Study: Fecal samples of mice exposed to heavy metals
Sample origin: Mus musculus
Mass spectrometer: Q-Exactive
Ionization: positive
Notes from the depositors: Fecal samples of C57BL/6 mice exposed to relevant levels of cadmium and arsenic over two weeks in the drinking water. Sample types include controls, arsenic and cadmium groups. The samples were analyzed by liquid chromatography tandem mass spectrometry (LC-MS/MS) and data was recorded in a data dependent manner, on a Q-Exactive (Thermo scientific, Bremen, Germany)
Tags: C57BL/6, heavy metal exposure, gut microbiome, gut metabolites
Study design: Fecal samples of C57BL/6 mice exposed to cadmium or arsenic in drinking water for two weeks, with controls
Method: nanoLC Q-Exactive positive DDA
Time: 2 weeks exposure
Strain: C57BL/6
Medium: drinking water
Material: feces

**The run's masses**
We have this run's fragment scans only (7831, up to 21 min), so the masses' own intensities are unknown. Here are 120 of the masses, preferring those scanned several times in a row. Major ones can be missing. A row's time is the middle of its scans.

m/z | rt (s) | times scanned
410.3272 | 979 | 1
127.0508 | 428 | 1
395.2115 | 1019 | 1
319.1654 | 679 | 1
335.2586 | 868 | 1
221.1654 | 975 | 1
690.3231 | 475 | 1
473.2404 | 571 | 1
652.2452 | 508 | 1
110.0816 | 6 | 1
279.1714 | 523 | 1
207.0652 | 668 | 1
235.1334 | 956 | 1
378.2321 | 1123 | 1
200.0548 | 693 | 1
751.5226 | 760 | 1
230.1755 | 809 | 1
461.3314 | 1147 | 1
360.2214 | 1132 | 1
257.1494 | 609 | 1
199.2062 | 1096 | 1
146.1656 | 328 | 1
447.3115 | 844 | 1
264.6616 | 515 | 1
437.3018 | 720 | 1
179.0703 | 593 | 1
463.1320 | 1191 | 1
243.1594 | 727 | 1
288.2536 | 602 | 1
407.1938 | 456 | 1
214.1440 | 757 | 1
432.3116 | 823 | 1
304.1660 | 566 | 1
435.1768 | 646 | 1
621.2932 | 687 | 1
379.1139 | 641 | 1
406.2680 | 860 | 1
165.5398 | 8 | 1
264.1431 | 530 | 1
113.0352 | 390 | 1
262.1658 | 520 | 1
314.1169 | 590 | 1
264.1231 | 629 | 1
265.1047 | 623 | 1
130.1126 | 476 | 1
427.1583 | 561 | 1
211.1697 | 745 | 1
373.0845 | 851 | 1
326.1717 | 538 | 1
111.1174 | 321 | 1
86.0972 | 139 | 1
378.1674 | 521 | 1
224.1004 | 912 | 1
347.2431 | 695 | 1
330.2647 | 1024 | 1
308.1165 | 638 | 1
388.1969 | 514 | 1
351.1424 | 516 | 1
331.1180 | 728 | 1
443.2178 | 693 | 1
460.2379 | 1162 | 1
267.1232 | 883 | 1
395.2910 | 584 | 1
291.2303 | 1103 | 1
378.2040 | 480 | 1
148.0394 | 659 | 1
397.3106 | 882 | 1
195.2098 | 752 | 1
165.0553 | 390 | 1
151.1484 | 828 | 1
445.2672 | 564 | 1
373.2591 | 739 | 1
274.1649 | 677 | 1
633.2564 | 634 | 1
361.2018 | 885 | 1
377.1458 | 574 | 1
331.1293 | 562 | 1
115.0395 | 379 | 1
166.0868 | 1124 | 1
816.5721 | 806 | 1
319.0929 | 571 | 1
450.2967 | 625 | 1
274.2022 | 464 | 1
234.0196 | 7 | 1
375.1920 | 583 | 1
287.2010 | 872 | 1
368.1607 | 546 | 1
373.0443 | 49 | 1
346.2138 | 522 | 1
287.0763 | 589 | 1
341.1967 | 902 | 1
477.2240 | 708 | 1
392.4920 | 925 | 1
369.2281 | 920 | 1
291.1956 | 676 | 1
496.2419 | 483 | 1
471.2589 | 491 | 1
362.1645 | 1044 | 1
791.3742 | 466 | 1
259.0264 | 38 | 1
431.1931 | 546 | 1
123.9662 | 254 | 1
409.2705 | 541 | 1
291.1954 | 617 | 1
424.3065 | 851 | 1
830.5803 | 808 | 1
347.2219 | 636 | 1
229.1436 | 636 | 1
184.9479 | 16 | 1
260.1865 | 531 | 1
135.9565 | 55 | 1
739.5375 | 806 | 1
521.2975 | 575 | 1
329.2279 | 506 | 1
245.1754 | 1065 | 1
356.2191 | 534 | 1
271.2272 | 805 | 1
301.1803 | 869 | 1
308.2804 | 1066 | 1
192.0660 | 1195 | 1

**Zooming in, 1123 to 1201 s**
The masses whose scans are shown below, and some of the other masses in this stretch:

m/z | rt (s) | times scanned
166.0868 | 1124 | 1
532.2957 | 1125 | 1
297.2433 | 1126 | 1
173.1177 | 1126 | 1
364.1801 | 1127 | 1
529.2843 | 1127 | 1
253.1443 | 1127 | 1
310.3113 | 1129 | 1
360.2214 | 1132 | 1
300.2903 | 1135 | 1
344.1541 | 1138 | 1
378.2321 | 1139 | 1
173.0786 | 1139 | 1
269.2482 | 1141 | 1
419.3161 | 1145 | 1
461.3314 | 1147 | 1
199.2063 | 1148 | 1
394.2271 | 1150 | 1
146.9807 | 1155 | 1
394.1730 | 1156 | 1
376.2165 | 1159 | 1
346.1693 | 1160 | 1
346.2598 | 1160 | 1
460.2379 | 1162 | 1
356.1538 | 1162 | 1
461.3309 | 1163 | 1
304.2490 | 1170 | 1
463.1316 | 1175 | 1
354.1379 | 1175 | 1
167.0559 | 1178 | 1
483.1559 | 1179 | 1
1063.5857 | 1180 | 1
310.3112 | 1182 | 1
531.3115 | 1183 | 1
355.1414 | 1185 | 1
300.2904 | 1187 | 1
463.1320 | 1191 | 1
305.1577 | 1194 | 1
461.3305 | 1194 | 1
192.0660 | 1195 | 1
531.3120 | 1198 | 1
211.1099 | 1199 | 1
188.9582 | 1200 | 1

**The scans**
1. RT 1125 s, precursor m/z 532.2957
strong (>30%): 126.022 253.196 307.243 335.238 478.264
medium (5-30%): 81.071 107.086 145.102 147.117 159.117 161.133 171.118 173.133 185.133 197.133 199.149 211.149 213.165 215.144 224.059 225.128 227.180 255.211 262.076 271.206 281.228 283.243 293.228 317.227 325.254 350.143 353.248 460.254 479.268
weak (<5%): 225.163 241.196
Ion C26H46NO8S+, likely [M+H]+ of C26H45NO8S; structure open.
Candidates for C26H45NO8S [M+H]+, with the chance of each:
CC(CC(O)C(=O)NCCS(=O)(=O)O)C1CCC2C3C(O)CC4CC(O)CCC4(C)C3CC(O)C12C, p=0.45
CC(CC(O)C(=O)NCCS(=O)(=O)O)C1CC(O)C2C3C(O)CC4CC(O)CCC4(C)C3CCC12C, p=0.07
not listed, p=0.48

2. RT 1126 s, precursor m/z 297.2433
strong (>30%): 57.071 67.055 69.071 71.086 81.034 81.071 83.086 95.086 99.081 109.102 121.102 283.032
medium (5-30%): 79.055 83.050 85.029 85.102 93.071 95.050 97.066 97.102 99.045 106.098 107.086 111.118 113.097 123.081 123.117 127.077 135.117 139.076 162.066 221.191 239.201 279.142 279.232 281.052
Fragments: 95.086 C7H11+, 81.071 C6H9+. Level 3: related to FA 16:1, with +C2H2O (+42.0106 Da). Formula C18H32O3, [M+H]+. Treat the relationship as a lead only.

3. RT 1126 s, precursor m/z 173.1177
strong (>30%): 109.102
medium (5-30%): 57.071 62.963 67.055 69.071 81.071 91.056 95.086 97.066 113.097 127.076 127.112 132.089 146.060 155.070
Fragments: 127.076 C7H11O2+, 109.102 C8H13+, 97.066 C6H9O+, 95.086 C7H11+, 81.071 C6H9+, 67.055 C5H7+. Composition C9H17O3+; not identified further.

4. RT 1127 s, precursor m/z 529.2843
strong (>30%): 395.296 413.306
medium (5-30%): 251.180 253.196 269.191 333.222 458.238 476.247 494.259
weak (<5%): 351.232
Peaks explained: 333.222 C24H29O+, 269.191 C19H25O+, 251.180 C19H23+. Composition C27H45O8S+; not identified further.

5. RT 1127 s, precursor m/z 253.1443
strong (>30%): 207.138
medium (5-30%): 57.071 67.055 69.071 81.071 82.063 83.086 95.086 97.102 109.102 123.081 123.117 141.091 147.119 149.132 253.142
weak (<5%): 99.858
Peaks explained: 207.138 C13H19O2+, 123.081 C8H11O+, 109.102 C8H13+, 95.086 C7H11+, 83.086 C6H11+, 81.071 C6H9+. Ion C14H21O4+, likely [M+H]+ of C14H20O4; structure open.
Candidates for C14H20O4 [M+H]+, with the chance of each:
5,7-dimethyladamantane-1,3-dicarboxylic acid, CC12CC3(C)CC(C(=O)O)(C1)CC(C(=O)O)(C2)C3, p=0.25
bis[(E)-pent-2-enyl] (Z)-but-2-enedioate, CCC=CCOC(=O)C=CC(=O)OCC=CCC, p=0.11
4-deca-2,4-dienoxy-4-oxobut-2-enoic acid, CCCCCC=CC=CCOC(=O)C=CC(=O)O, p=0.05
not listed, p=0.59

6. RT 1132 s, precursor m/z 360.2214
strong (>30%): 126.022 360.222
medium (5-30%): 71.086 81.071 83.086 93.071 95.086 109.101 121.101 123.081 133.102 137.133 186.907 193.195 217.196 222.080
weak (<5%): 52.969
Fragments: 126.022 C2H8NO3S+, 95.086 C7H11+. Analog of FA 14:1 amide of taurine; mass difference +26.0157, +C2H2. Ion C18H34NO4S+, neutral C18H33NO4S. The formula is firmer than the structure.

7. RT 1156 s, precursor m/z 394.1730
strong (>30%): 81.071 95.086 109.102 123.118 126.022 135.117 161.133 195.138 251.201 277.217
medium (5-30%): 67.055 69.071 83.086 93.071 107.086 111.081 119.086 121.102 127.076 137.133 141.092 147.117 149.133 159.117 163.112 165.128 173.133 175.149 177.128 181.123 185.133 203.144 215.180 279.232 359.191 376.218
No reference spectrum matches. No formula scored well. By mass alone: 161.133 C12H17+, 135.117 C10H15+, 109.102 C8H13+, 95.086 C7H11+, 81.071 C6H9+.

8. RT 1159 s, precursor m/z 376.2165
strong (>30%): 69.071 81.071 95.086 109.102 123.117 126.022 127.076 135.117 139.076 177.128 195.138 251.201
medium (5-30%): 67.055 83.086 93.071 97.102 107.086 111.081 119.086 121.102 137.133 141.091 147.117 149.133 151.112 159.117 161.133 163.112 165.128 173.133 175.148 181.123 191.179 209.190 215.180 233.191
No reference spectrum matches. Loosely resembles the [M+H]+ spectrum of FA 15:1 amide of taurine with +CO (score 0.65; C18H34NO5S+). Tentative formulas, best first: C18H34NO5S+ 0.51. The first would be C18H33NO5S as [M+H]+. By mass alone: 135.117 C10H15+, 109.102 C8H13+, 95.086 C7H11+, 81.071 C6H9+, 69.071 C5H9+.

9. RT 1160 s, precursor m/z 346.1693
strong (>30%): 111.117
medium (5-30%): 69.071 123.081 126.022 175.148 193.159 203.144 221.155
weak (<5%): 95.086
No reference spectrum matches. Tentative formulas, best first: C16H28NO5S+ 0.73. The first would be C16H27NO5S as [M+H]+. If C16H28NO5S+: fragment formulas: 221.155 C14H21O2+, 203.144 C14H19O+, 193.159 C13H21O+, 175.148 C13H19+, 111.117 C8H15+, 69.071 C5H9+.

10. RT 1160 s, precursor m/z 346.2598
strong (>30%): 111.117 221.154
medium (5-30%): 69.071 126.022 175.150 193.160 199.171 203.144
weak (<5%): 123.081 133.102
Tentative composition C18H36NO5+. This ion alone may not settle the call.

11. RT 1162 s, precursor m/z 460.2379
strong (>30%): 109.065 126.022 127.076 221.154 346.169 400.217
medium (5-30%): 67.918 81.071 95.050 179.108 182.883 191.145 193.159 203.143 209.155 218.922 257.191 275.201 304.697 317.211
Tentative composition C22H38NO7S+. A better scan would help confirm this.

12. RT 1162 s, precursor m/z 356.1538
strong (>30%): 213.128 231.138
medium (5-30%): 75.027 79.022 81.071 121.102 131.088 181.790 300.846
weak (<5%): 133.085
Assigned ions: 231.138 C15H19O2+, 213.128 C15H17O+, 121.102 C9H13+, 79.022 C2H7OS+, 75.027 C3H7S+. Tentative composition C17H26NO5S+.

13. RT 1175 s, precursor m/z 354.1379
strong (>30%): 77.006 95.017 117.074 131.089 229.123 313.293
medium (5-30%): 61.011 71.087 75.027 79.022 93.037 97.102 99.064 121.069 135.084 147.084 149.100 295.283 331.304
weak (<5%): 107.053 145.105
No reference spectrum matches. Tentative formulas, best first: C17H24NO5S+ 0.67. The first would be C17H23NO5S as [M+H]+. If C17H24NO5S+: fragment formulas: 229.123 C15H17O2+, 131.089 C7H15S+, 95.017 C2H7O2S+.

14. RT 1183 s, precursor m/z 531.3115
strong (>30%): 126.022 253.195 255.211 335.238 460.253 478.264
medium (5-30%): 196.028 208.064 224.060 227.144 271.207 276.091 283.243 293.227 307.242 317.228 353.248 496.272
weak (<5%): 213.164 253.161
Fragments: 478.264 C26H40NO5S+, 460.253 C26H38NO4S+, 255.211 C19H27+, 253.195 C19H25+, 196.028 C5H10NO5S+, 126.022 C2H8NO3S+. Ion C26H47N2O7S+, likely [M+NH4]+ of C26H43NO7S; structure open. Class: Steroids and steroid derivatives.

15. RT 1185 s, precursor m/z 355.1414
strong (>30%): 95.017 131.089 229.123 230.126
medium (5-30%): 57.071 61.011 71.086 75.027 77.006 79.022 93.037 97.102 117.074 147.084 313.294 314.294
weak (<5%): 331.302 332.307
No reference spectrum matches. No formula scored well. By mass alone: 97.102 C7H13+, 71.086 C5H11+, 57.071 C4H9+.

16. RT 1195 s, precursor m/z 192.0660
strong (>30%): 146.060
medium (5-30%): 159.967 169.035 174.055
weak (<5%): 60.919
Fragment formulas: 174.055 C10H8NO2+, 146.060 C9H8NO+. Ion C10H10NO3+, likely [M+H]+ of C10H9NO3; structure open.
Candidates for C10H9NO3 [M+H]+, with the chance of each:
(2-oxo-2,3-dihydro-1H-indol-3-yl)acetic acid, O=C(O)CC1C(O)=Nc2ccccc21, p=0.41
not listed, p=0.59

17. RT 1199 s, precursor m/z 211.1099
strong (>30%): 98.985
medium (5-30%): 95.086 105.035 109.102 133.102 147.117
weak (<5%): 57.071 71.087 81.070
Fragments: 109.102 C8H13+, 98.985 H4O4P+, 95.086 C7H11+, 81.070 C6H9+. [M+H]+ of C8H19O4P; a weak lead is Di-n-butyl phosphate, CCCCOP(=O)(O)OCCCC or something close to it.
Candidates for C8H19O4P [M+H]+, with the chance of each:
Di-n-butyl phosphate, CCCCOP(=O)(O)OCCCC, p=0.37
not listed, p=0.63

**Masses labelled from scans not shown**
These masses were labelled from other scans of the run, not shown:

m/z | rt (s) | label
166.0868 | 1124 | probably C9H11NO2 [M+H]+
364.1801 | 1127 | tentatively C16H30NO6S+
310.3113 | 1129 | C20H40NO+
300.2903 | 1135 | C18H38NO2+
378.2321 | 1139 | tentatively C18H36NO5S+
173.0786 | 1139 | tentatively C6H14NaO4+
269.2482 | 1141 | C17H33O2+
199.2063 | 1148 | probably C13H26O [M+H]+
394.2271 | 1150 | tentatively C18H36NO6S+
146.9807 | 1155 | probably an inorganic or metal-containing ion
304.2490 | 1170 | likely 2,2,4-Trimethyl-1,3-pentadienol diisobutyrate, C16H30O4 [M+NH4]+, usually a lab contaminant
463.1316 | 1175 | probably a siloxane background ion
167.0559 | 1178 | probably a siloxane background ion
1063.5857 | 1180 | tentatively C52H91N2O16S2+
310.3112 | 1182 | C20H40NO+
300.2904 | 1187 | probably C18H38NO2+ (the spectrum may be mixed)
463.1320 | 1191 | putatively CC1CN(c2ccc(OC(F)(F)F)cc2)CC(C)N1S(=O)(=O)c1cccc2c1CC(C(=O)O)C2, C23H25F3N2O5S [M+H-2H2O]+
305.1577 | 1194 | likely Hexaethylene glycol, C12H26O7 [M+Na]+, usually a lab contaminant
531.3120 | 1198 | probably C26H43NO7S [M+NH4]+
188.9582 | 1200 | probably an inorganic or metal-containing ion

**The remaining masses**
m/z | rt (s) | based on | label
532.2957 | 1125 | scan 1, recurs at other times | probably C26H45NO8S [M+H]+ (perhaps background, or a peak's tail)
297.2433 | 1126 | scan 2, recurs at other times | probably C18H32O3 [M+H]+ (perhaps background, or a peak's tail)
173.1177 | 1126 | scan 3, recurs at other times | C9H17O3+ (perhaps background, or a peak's tail)
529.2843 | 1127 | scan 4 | probably C27H45O8S+
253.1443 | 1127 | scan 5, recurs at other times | probably C14H20O4 [M+H]+ (perhaps background, or a peak's tail)
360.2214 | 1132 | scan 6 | C18H34NO4S+
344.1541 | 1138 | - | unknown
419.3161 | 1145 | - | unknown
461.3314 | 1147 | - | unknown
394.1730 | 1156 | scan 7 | unknown
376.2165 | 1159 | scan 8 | unknown
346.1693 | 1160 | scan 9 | unknown
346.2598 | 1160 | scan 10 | tentatively C18H36NO5+
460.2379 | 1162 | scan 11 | tentatively C22H38NO7S+
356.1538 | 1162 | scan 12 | tentatively C17H26NO5S+
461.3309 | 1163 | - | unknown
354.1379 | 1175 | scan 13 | unknown
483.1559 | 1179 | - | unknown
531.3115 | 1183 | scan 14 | probably C26H43NO7S [M+NH4]+
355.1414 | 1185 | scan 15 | unknown
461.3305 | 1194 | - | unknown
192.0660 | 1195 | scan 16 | probably C10H9NO3 [M+H]+
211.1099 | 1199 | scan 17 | tentatively Di-n-butyl phosphate or an isomer, C8H19O4P [M+H]+, usually a lab contaminant